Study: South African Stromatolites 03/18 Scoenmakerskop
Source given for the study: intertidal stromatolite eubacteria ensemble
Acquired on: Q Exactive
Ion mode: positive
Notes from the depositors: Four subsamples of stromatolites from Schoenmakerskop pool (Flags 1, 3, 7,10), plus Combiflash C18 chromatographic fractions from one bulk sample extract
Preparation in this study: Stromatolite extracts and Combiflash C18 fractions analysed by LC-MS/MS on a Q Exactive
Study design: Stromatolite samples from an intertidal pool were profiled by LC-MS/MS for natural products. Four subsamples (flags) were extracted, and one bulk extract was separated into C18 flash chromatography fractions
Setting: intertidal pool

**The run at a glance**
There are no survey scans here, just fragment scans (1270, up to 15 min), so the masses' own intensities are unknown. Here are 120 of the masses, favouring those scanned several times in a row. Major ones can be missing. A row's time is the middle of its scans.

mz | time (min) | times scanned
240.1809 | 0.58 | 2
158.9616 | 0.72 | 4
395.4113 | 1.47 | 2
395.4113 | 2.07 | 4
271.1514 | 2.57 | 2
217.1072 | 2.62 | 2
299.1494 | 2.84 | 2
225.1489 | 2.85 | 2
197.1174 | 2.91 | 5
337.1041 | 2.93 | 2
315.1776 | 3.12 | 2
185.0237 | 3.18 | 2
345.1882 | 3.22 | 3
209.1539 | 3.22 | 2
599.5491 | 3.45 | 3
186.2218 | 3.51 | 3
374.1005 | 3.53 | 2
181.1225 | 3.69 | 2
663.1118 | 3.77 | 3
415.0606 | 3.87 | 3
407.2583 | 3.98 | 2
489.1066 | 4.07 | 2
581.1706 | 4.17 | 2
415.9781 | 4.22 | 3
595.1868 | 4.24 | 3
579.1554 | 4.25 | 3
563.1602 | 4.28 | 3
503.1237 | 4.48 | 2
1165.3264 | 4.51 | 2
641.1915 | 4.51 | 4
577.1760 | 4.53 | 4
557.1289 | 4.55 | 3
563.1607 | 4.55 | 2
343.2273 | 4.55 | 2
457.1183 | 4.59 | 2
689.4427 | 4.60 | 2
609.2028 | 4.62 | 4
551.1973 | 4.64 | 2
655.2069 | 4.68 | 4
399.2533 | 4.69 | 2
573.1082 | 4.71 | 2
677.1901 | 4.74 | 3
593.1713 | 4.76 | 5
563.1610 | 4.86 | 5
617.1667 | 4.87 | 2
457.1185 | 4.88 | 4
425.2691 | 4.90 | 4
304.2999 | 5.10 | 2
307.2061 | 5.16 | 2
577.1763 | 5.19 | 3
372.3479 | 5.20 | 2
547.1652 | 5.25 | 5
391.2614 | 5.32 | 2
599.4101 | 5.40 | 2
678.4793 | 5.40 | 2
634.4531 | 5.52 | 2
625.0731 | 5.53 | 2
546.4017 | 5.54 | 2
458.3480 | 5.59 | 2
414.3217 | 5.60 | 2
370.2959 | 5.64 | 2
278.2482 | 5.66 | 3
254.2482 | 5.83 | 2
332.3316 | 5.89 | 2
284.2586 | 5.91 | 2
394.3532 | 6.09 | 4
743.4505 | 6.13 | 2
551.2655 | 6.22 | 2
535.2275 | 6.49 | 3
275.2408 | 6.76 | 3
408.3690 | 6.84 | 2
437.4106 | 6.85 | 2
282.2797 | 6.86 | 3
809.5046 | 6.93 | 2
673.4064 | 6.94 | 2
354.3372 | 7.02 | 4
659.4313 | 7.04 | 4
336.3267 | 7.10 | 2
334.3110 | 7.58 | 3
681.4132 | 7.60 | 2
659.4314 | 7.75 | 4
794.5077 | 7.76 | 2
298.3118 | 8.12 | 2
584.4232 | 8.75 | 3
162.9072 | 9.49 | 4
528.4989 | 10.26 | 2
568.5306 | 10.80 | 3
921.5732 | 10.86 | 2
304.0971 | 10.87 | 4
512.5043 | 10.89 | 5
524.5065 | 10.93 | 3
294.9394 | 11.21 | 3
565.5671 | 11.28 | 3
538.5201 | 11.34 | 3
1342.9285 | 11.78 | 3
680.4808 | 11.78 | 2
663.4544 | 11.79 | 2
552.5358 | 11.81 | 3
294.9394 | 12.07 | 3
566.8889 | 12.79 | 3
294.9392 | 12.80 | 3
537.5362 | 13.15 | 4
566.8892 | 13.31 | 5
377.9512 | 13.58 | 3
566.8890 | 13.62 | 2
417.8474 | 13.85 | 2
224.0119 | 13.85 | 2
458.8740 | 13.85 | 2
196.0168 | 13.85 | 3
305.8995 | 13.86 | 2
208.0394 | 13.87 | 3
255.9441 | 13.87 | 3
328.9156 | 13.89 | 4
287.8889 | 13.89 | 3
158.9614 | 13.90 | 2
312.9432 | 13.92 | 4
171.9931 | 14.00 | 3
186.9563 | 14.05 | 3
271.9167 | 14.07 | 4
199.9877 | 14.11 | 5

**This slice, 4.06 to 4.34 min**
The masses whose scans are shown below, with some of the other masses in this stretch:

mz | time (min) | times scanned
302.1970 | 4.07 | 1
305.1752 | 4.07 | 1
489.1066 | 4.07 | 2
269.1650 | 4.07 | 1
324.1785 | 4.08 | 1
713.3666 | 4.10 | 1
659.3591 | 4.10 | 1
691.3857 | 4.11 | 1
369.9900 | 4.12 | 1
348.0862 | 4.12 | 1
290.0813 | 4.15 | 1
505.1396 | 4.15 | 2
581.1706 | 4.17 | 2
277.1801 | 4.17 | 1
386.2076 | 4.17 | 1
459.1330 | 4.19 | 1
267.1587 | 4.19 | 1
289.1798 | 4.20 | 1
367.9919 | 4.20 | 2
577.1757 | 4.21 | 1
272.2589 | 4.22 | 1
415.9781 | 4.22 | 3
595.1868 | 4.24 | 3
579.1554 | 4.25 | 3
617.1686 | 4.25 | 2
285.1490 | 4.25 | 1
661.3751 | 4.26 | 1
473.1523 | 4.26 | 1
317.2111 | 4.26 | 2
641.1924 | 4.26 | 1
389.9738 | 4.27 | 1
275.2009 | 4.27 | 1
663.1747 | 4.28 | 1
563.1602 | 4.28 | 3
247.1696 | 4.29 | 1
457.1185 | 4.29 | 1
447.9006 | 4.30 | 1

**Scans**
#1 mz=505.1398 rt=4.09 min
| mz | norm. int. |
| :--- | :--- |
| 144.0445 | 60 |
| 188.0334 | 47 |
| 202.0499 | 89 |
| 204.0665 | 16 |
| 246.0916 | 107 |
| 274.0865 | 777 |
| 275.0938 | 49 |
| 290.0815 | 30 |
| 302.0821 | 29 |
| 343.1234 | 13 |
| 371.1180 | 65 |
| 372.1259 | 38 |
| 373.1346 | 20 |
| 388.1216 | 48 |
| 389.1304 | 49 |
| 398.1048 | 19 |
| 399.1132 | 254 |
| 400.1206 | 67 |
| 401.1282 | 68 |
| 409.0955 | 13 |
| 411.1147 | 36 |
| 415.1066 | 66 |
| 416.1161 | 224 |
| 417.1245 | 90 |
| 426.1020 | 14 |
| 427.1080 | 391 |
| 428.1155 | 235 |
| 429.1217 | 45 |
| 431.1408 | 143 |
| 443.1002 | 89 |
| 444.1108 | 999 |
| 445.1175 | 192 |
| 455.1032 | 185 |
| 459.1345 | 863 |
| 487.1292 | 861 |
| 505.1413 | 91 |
Likely formula C30H20N2O6 ([M+H]+, ion C30H21N2O6+).
Fragment ions: 505.1413: C30H21N2O6+ (precursor) | 487.1292: C30H19N2O5+ (H2O lost) | 459.1345: C29H19N2O4+ (CH2O2 lost) | 455.1032: C29H15N2O4+ | 445.1175: C28H17N2O4+ (C2H4O2 lost) | 444.1108: C28H16N2O4+• | 431.1408: C28H19N2O3+ (C2H2O3 lost) | 428.1155: C28H16N2O3+• | 427.1080: C28H15N2O3+ (C2H6O3 lost) | 417.1245: C27H17N2O3+ (C3H4O3 lost) | 416.1161: C27H16N2O3+• | 401.1282: C27H17N2O2+ | 399.1132: C27H15N2O2+ | 371.1180: C26H15N2O+ | 274.0865: C18H12NO2+ | 246.0916: C17H12NO+ | 202.0499: C11H8NO3+ | 144.0445: C9H6NO+

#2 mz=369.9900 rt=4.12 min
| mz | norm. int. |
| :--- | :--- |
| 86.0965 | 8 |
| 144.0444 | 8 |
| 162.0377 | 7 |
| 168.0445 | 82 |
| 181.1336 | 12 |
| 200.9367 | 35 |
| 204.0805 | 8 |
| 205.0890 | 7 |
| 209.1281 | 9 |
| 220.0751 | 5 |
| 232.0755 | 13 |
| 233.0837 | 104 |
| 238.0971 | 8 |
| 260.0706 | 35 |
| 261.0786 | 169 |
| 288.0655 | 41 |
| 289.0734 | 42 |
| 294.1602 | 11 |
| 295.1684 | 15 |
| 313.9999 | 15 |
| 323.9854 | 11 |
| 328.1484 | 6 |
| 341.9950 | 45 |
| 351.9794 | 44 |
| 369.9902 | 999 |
Mass differences fit H2O to 351.9794, CO to 341.9950.

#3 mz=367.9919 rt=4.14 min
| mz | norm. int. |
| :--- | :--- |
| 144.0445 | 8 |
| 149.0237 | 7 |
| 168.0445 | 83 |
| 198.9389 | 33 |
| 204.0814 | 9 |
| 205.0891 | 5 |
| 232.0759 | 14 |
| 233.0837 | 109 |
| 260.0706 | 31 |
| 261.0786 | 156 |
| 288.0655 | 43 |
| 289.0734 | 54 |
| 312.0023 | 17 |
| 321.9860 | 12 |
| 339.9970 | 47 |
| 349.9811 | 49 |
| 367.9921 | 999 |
Likely formula C18H10BrNO3 ([M+H]+, ion C18H11BrNO3+).
Possible structures for C18H10BrNO3 [M+H]+ (probability): 18% 3-[(6-bromo-4-oxochromen-3-yl)methylidene]-1H-indol-2-one, O=C1Nc2ccccc2C1=Cc1coc2ccc(Br)cc2c1=O | 12% 5-bromo-2-(3-hydroxyquinolin-2-yl)indene-1,3-dione, O=C1c2ccc(Br)cc2C(=O)C1c1nc2ccccc2cc1O | 3% C.I. Disperse Yellow 64, O=C1c2ccccc2C(=O)C1c1nc2ccccc2c(Br)c1O | 67% not listed
Fragment ions: 367.9921: C18H11BrNO3+ (precursor) | 349.9811: C18H9BrNO2+ (H2O lost) | 339.9970: C17H11BrNO2+ (CO lost) | 321.9860: C17H9BrNO+ (CH2O2 lost) | 312.0023: C16H11BrNO+ (C2O2 lost) | 289.0734: C18H11NO3+• | 288.0655: C18H10NO3+ (HBr lost) | 261.0786: C17H11NO2+• | 260.0706: C17H10NO2+ | 233.0837: C16H11NO+• | 232.0759: C16H10NO+ | 204.0814: C15H10N+ | 198.9389: C7H4BrO2+ | 168.0445: C11H6NO+ | 149.0237: C8H5O3+ | 144.0445: C9H6NO+

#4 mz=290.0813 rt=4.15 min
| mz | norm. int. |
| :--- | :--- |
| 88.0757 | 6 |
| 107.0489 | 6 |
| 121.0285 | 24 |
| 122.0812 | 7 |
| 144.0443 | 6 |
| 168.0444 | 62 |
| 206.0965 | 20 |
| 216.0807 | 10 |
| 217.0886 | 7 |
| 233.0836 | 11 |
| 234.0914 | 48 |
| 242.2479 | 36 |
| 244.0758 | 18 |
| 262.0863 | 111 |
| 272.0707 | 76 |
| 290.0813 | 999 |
The ion is C18H12NO3+.
Fragment ions: 290.0813: C18H12NO3+ (precursor) | 272.0707: C18H10NO2+ (H2O lost) | 262.0863: C17H12NO2+ (CO lost) | 244.0758: C17H10NO+ (CH2O2 lost) | 234.0914: C16H12NO+ (C2O2 lost) | 216.0807: C16H10N+ (C2H2O3 lost) | 206.0965: C15H12N+ (C3O3 lost) | 168.0444: C11H6NO+ | 144.0443: C9H6NO+ | 121.0285: C7H5O2+

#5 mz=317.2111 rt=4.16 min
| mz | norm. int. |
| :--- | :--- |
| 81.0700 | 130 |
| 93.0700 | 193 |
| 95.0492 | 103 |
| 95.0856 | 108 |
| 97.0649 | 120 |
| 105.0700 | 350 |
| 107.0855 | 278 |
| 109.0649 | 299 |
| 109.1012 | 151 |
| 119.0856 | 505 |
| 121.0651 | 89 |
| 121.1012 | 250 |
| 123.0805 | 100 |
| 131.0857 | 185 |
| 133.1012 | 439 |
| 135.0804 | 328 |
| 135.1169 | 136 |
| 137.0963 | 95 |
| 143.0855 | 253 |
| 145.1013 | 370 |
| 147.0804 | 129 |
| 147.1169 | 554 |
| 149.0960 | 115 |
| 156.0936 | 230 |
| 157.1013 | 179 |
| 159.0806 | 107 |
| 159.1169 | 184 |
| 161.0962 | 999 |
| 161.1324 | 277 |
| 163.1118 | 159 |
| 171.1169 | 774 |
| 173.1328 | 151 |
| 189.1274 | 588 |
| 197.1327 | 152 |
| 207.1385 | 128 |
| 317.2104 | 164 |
Likely formula C20H28O3 ([M+H]+, ion C20H29O3+).
Fragment ions: 317.2104: C20H29O3+ (precursor) | 207.1385: C13H19O2+ | 197.1327: C15H17+ | 189.1274: C13H17O+ | 173.1328: C13H17+ | 171.1169: C13H15+ | 163.1118: C11H15O+ | 161.1324: C12H17+ | 161.0962: C11H13O+ | 159.1169: C12H15+ | 159.0806: C11H11O+ | 157.1013: C12H13+ | 156.0936: C12H12+• | 149.0960: C10H13O+ | 147.1169: C11H15+ | 147.0804: C10H11O+ | 145.1013: C11H13+ | 143.0855: C11H11+ | 137.0963: C9H13O+ | 135.1169: C10H15+ | 135.0804: C9H11O+ | 133.1012: C10H13+ | 131.0857: C10H11+ | 123.0805: C8H11O+ | 121.1012: C9H13+ | 121.0651: C8H9O+ | 119.0856: C9H11+ | 109.1012: C8H13+ | 109.0649: C7H9O+ | 107.0855: C8H11+ | 105.0700: C8H9+ | 97.0649: C6H9O+ | 95.0856: C7H11+ | 95.0492: C6H7O+ | 93.0700: C7H9+ | 81.0700: C6H9+

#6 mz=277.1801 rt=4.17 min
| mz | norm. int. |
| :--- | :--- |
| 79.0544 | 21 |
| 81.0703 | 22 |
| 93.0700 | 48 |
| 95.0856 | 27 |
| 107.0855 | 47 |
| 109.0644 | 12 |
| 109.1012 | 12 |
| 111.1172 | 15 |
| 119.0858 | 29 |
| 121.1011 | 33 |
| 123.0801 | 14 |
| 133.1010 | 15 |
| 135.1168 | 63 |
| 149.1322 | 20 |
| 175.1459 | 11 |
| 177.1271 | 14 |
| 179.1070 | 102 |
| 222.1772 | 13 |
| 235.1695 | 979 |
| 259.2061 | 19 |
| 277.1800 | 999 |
The ion is C17H25O3+.
Fragment ions: 277.1800: C17H25O3+ (precursor) | 235.1695: C15H23O2+ (C2H2O lost) | 179.1070: C11H15O2+ (C6H10O lost) | 135.1168: C10H15+ | 107.0855: C8H11+ | 93.0700: C7H9+

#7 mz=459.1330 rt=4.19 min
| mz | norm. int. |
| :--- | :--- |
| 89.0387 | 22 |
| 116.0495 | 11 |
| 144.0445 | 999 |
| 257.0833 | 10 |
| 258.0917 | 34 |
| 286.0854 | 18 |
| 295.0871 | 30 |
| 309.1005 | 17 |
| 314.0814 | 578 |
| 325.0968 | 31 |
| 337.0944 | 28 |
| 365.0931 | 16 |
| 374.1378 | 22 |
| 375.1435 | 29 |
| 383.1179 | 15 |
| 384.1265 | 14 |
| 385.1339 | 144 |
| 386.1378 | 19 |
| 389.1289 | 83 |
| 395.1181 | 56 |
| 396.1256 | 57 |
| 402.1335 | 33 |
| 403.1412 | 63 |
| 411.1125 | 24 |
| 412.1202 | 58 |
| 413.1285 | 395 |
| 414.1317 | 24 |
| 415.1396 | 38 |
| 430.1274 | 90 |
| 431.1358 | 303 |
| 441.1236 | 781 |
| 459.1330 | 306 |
Formula only (level 4): ion C19H17F2N8O4+; adduct uncertain.
Fragment ions: 459.1330: C19H17F2N8O4+ (precursor) | 441.1236: C19H15F2N8O3+ (H2O lost) | 413.1285: C18H15F2N8O2+ (CH2O2 lost) | 395.1181: C18H13F2N8O+ (CH2O2 + H2O lost) | 389.1289: C16H15F2N8O2+ (C3H2O2 lost) | 385.1339: C17H15F2N8O+ (C2H2O3 lost) | 314.0814: C10H10F2N7O3+ | 144.0445: C9H6NO+

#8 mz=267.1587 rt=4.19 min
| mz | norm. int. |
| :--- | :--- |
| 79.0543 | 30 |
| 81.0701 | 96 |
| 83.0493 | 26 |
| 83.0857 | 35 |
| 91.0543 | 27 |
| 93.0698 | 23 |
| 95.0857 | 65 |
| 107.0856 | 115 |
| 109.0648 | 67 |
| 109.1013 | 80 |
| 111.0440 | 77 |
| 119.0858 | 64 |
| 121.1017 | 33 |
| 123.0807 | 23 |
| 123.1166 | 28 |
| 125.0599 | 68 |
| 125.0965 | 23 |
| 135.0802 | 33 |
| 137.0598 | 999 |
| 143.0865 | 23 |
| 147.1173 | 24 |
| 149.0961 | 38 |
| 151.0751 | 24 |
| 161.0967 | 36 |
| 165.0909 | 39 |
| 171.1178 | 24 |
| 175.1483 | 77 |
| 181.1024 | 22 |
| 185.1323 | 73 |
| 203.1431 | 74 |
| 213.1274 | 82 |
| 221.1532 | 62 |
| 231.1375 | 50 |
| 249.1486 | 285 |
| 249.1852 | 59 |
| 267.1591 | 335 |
The ion is C15H23O4+.
Fragment ions: 267.1591: C15H23O4+ (precursor) | 249.1486: C15H21O3+ (H2O lost) | 231.1375: C15H19O2+ (2 H2O lost) | 221.1532: C14H21O2+ (CH2O2 lost) | 213.1274: C15H17O+ (3 H2O lost) | 203.1431: C14H19O+ (CH2O2 + H2O lost) | 185.1323: C14H17+ | 175.1483: C13H19+ (C2H4O4 lost) | 137.0598: C8H9O2+ | 125.0599: C7H9O2+ | 119.0858: C9H11+ | 111.0440: C6H7O2+ | 109.1013: C8H13+ | 109.0648: C7H9O+ | 107.0856: C8H11+ | 95.0857: C7H11+ | 81.0701: C6H9+

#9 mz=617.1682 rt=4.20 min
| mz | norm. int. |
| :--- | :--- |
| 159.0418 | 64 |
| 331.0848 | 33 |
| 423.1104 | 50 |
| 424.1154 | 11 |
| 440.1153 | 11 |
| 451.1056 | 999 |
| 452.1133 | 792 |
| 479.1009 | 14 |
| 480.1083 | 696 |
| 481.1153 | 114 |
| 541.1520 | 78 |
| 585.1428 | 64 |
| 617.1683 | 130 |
Likely formula C37H26N2O6 ([M+Na]+, ion C37H26N2NaO6+).
Possible structures for C37H26N2O6 [M+Na]+ (probability): 14% COC(c1ccc(O)cc1)C1(O)C(=O)C(=C2C(=O)C(=Cc3ccc(O)cc3)c3[nH]c4ccccc4c32)c2c1[nH]c1ccccc21 (in silico) | 3% COC1(C(O)c2ccc(O)cc2)C(=O)C(=C2C(=O)C(=Cc3ccc(O)cc3)c3[nH]c4ccccc4c32)c2c1[nH]c1ccccc21 (in silico) | 83% not listed
Fragment ions: 617.1683: C37H26N2NaO6+ (precursor) | 585.1428: C36H22N2NaO5+ (CH4O lost) | 541.1520: C35H22N2NaO3+ (C2H4O3 lost) | 481.1153: C29H18N2NaO4+ | 480.1083: C29H17N2NaO4+• | 452.1133: C27H18NO6+ | 451.1056: C28H16N2NaO3+ | 423.1104: C27H16N2NaO2+ | 159.0418: C8H8NaO2+

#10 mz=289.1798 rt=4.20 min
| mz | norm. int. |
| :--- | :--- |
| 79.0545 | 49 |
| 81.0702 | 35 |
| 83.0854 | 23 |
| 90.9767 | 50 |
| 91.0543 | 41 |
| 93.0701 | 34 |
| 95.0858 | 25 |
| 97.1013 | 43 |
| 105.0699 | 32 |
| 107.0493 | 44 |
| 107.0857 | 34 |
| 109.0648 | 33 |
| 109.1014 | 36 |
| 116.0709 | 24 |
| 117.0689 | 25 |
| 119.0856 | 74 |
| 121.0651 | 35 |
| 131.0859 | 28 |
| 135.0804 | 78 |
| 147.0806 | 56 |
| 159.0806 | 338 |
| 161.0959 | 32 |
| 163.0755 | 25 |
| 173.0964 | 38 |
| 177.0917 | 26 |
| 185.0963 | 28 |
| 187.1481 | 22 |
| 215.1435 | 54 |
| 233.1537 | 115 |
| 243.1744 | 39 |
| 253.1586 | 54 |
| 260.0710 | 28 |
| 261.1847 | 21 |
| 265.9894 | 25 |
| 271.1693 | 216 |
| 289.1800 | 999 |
The ion is C18H25O3+.
Fragment ions: 289.1800: C18H25O3+ (precursor) | 271.1693: C18H23O2+ (H2O lost) | 261.1847: C17H25O2+ (CO lost) | 253.1586: C18H21O+ (2 H2O lost) | 243.1744: C17H23O+ (CH2O2 lost) | 233.1537: C15H21O2+ (C3H4O lost) | 215.1435: C15H19O+ (C3H6O2 lost) | 187.1481: C14H19+ | 185.0963: C13H13O+ | 177.0917: C11H13O2+ | 173.0964: C12H13O+ | 163.0755: C10H11O2+ | 161.0959: C11H13O+ | 159.0806: C11H11O+ | 147.0806: C10H11O+ | 135.0804: C9H11O+ | 131.0859: C10H11+ | 121.0651: C8H9O+ | 119.0856: C9H11+ | 109.1014: C8H13+ | 109.0648: C7H9O+ | 107.0857: C8H11+ | 107.0493: C7H7O+ | 105.0699: C8H9+ | 97.1013: C7H13+ | 95.0858: C7H11+ | 93.0701: C7H9+ | 91.0543: C7H7+ | 83.0854: C6H11+ | 81.0702: C6H9+ | 79.0545: C6H7+

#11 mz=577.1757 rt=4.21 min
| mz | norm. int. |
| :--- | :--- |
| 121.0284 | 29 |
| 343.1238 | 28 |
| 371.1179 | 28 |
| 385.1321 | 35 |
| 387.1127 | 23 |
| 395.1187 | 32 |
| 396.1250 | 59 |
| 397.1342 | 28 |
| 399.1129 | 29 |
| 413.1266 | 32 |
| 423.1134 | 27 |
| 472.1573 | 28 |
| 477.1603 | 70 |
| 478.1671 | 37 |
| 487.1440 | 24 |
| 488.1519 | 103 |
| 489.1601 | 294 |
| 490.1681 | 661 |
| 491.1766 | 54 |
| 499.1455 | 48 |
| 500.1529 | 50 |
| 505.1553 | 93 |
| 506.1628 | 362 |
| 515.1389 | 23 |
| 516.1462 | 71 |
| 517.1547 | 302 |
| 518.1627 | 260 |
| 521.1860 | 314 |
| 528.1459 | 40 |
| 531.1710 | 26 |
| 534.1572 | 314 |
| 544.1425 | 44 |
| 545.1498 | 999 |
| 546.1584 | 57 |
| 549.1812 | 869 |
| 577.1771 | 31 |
Tentative composition C37H25N2O5+.
Fragment ions: 577.1771: C37H25N2O5+ (precursor) | 549.1812: C36H25N2O4+ (CO lost) | 545.1498: C36H21N2O4+ (CH4O lost) | 534.1572: C35H22N2O4+• | 521.1860: C35H25N2O3+ (C2O2 lost) | 518.1627: C35H22N2O3+• | 517.1547: C35H21N2O3+ (C2H4O2 lost) | 506.1628: C34H22N2O3+• | 505.1553: C34H21N2O3+ (C3H4O2 lost) | 499.1455: C35H19N2O2+ (C2H6O3 lost) | 491.1766: C34H23N2O2+ (C3H2O3 lost) | 490.1681: C34H22N2O2+• | 489.1601: C34H21N2O2+ (C3H4O3 lost) | 488.1519: C34H20N2O2+• | 477.1603: C33H21N2O2+

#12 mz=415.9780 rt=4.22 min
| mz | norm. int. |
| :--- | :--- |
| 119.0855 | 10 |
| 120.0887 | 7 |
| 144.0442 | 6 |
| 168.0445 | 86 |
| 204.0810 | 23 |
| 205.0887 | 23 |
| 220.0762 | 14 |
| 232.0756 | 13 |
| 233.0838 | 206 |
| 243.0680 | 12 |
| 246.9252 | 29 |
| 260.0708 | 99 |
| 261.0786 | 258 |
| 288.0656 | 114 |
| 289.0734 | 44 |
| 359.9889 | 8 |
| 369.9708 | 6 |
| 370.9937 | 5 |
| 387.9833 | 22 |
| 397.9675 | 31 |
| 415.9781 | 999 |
Mass differences fit H2O to 397.9675. Ranked ion formulas (unconfirmed): C18H11BrNO6+, score 0.09.

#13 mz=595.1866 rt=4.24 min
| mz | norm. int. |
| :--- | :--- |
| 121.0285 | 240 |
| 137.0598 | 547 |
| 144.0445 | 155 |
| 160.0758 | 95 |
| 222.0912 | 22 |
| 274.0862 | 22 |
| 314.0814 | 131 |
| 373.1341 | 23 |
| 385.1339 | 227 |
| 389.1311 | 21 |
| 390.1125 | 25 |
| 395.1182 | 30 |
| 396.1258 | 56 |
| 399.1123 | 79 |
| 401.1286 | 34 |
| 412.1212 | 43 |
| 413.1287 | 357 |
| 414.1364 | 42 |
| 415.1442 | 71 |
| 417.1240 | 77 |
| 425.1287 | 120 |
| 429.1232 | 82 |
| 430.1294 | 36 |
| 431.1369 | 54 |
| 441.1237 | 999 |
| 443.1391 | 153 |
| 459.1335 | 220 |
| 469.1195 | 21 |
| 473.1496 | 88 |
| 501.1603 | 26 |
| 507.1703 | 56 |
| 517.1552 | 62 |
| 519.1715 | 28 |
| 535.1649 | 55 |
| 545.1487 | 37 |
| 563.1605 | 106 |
Appears at about the same time as scan 9, and the two masses fit one molecule, C37H26N2O6, as [M+Na]+ there and [M+H]+ here. So this ion is probably C37H27N2O6+.
Fragment ions: 563.1605: C36H23N2O5+ (CH4O lost) | 535.1649: C35H23N2O4+ (C2H4O2 lost) | 517.1552: C35H21N2O3+ (C2H6O3 lost) | 507.1703: C34H23N2O3+ (C3H4O3 lost) | 473.1496: C30H21N2O4+ | 459.1335: C29H19N2O4+ | 443.1391: C29H19N2O3+ | 441.1237: C29H17N2O3+ | 429.1232: C28H17N2O3+ | 425.1287: C29H17N2O2+ | 417.1240: C27H17N2O3+ | 415.1442: C28H19N2O2+ | 413.1287: C28H17N2O2+ | 399.1123: C27H15N2O2+ | 385.1339: C27H17N2O+ | 314.0814: C20H12NO3+ | 160.0758: C10H10NO+ | 144.0445: C9H6NO+ | 137.0598: C8H9O2+ | 121.0285: C7H5O2+

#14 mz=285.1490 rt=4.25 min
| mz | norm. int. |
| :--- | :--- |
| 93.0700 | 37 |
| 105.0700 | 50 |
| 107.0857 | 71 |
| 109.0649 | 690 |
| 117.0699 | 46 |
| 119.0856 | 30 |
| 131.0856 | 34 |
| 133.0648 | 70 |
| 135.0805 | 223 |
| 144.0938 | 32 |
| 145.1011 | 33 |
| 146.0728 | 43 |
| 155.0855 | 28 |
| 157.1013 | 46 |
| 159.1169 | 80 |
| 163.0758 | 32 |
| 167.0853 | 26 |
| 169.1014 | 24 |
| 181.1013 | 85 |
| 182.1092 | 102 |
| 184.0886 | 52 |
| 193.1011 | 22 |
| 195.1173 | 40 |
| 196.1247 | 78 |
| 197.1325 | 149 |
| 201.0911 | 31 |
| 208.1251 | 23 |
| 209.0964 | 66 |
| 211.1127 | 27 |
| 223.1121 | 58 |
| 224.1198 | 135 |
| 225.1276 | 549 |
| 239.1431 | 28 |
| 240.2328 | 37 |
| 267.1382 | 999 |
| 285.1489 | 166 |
The ion is C18H21O3+.
Fragment ions: 285.1489: C18H21O3+ (precursor) | 267.1382: C18H19O2+ (H2O lost) | 225.1276: C16H17O+ (C2H4O2 lost) | 224.1198: C16H16O+• | 223.1121: C16H15O+ (C2H6O2 lost) | 209.0964: C15H13O+ (C3H8O2 lost) | 197.1325: C15H17+ (C3H4O3 lost) | 182.1092: C14H14+• | 181.1013: C14H13+ | 159.1169: C12H15+ | 157.1013: C12H13+ | 135.0805: C9H11O+ | 133.0648: C9H9O+ | 117.0699: C9H9+ | 109.0649: C7H9O+ | 107.0857: C8H11+ | 105.0700: C8H9+

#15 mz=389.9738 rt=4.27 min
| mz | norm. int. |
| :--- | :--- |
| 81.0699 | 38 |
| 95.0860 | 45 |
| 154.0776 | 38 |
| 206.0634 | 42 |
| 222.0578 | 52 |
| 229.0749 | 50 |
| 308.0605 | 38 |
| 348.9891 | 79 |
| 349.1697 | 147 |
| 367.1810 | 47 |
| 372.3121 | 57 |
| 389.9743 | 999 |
Appears at about the same time as scan 3, and together they fit one molecule, C18H10BrNO3, as [M+H]+ there and [M+Na]+ here. So this ion is probably C18H10BrNNaO3+.

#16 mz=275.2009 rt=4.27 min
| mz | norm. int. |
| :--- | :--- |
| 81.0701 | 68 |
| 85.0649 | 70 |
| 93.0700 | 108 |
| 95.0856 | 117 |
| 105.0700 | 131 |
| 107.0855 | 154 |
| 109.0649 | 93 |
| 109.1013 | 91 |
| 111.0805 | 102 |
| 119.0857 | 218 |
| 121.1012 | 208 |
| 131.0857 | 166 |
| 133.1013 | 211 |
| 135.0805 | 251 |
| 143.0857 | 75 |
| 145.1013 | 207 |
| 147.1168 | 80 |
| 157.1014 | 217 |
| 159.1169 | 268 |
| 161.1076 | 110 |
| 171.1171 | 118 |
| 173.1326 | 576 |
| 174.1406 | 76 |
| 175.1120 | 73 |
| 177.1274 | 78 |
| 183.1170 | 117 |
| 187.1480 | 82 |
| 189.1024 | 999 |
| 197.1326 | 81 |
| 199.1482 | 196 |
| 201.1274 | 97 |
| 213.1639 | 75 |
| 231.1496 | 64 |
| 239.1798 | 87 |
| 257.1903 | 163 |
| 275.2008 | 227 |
The ion is C18H27O2+. Likely class: Prenol lipids.
Fragment ions: 275.2008: C18H27O2+ (precursor) | 257.1903: C18H25O+ (H2O lost) | 239.1798: C18H23+ (2 H2O lost) | 213.1639: C16H21+ (C2H6O2 lost) | 201.1274: C14H17O+ (C4H10O lost) | 199.1482: C15H19+ (C3H8O2 lost) | 197.1326: C15H17+ | 187.1480: C14H19+ (C4H8O2 lost) | 177.1274: C12H17O+ (C6H10O lost) | 175.1120: C12H15O+ | 173.1326: C13H17+ | 171.1171: C13H15+ | 159.1169: C12H15+ | 157.1014: C12H13+ | 147.1168: C11H15+ | 145.1013: C11H13+ | 143.0857: C11H11+ | 135.0805: C9H11O+ | 133.1013: C10H13+ | 131.0857: C10H11+ | 121.1012: C9H13+ | 119.0857: C9H11+ | 111.0805: C7H11O+ | 109.1013: C8H13+ | 109.0649: C7H9O+ | 107.0855: C8H11+ | 105.0700: C8H9+ | 95.0856: C7H11+ | 93.0700: C7H9+ | 85.0649: C5H9O+ | 81.0701: C6H9+

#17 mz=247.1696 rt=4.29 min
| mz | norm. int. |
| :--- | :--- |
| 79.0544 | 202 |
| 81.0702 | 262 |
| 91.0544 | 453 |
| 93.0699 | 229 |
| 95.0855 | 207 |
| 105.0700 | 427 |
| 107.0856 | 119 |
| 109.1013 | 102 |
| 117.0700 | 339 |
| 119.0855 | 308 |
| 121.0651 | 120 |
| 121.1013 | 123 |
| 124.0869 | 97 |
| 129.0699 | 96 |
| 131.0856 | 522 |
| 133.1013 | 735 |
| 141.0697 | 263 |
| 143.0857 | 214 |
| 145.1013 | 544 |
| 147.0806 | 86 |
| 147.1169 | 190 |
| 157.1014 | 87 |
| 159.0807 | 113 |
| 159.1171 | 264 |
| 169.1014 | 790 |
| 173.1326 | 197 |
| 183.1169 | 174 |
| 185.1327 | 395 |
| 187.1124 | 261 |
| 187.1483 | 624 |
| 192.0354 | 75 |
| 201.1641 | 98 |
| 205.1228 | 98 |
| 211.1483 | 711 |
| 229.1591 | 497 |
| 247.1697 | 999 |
The ion is C16H23O2+.
Fragment ions: 247.1697: C16H23O2+ (precursor) | 229.1591: C16H21O+ (H2O lost) | 211.1483: C16H19+ (2 H2O lost) | 205.1228: C13H17O2+ (C3H6 lost) | 201.1641: C15H21+ (CH2O2 lost) | 187.1483: C14H19+ (C2H4O2 lost) | 187.1124: C13H15O+ (C3H8O lost) | 185.1327: C14H17+ (C2H6O2 lost) | 183.1169: C14H15+ | 173.1326: C13H17+ (C3H6O2 lost) | 169.1014: C13H13+ | 159.1171: C12H15+ (C4H8O2 lost) | 159.0807: C11H11O+ (C5H12O lost) | 157.1014: C12H13+ (C4H10O2 lost) | 147.1169: C11H15+ | 147.0806: C10H11O+ | 145.1013: C11H13+ | 143.0857: C11H11+ | 133.1013: C10H13+ | 131.0856: C10H11+ | 129.0699: C10H9+ | 121.1013: C9H13+ | 121.0651: C8H9O+ | 119.0855: C9H11+ | 117.0700: C9H9+ | 109.1013: C8H13+ | 107.0856: C8H11+ | 105.0700: C8H9+ | 95.0855: C7H11+ | 93.0699: C7H9+ | 91.0544: C7H7+ | 81.0702: C6H9+ | 79.0544: C6H7+

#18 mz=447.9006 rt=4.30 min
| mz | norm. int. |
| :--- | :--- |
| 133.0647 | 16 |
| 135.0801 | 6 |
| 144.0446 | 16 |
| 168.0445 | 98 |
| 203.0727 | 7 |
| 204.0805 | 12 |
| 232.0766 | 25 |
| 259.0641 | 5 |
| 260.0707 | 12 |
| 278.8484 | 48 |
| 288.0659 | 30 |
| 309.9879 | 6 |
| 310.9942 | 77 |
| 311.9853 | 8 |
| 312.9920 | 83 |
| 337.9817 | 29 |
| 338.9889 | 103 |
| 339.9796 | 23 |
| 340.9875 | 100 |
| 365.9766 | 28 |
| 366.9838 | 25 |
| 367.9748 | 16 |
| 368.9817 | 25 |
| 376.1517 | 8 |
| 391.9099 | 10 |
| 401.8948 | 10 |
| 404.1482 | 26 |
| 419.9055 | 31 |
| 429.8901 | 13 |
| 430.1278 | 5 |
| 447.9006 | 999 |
Mass differences fit H2O to 429.8901, CO to 419.9055. Low-mass fragments fit 135.0801 C9H11O+.

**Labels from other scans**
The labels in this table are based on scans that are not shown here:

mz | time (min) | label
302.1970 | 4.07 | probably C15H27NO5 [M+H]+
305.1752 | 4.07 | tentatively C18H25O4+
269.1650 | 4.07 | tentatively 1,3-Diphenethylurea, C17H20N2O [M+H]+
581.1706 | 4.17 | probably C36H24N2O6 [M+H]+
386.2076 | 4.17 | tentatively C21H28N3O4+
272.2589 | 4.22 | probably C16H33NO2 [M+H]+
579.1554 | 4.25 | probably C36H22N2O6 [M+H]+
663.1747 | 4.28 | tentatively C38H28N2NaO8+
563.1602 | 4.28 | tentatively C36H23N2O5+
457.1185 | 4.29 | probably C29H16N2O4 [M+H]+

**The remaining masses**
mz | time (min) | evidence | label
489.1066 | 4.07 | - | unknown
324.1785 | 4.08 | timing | probably [M+Na]+ of the molecule that gives 302.1970 (C15H27NO5)
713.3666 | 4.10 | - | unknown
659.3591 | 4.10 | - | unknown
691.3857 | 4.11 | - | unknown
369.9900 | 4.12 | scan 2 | unknown
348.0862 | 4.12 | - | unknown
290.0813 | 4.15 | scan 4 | C18H12NO3+
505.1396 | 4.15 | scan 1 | probably C30H20N2O6 [M+H]+
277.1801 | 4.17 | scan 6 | C17H25O3+
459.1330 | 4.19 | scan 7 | C19H17F2N8O4+
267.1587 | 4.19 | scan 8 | C15H23O4+
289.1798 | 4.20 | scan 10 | C18H25O3+
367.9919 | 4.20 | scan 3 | probably C18H10BrNO3 [M+H]+
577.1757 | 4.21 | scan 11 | tentatively C37H25N2O5+
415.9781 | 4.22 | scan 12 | unknown
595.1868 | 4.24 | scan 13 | probably C37H26N2O6 [M+H]+
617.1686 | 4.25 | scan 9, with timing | probably [M+Na]+ of the molecule that gives 595.1868 (C37H26N2O6)
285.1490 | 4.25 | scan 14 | C18H21O3+
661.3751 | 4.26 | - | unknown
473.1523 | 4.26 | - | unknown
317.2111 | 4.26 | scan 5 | probably C20H28O3 [M+H]+
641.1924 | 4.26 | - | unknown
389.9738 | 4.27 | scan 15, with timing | probably [M+Na]+ of the molecule that gives 367.9919 (C18H10BrNO3)
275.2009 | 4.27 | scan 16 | C18H27O2+
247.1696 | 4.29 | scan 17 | C16H23O2+
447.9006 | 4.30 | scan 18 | unknown

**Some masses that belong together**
- At 4.07 min, 2 masses probably come from one molecule, C15H27NO5: 302.1970 [M+H]+ and 324.1785 [M+Na]+.
- At 4.20 min, 2 masses probably come from one molecule, C18H10BrNO3: 367.9919 [M+H]+ and 389.9738 [M+Na]+.
- At 4.24 min, 2 masses probably come from one molecule, C37H26N2O6: 595.1868 [M+H]+ and 617.1686 [M+Na]+.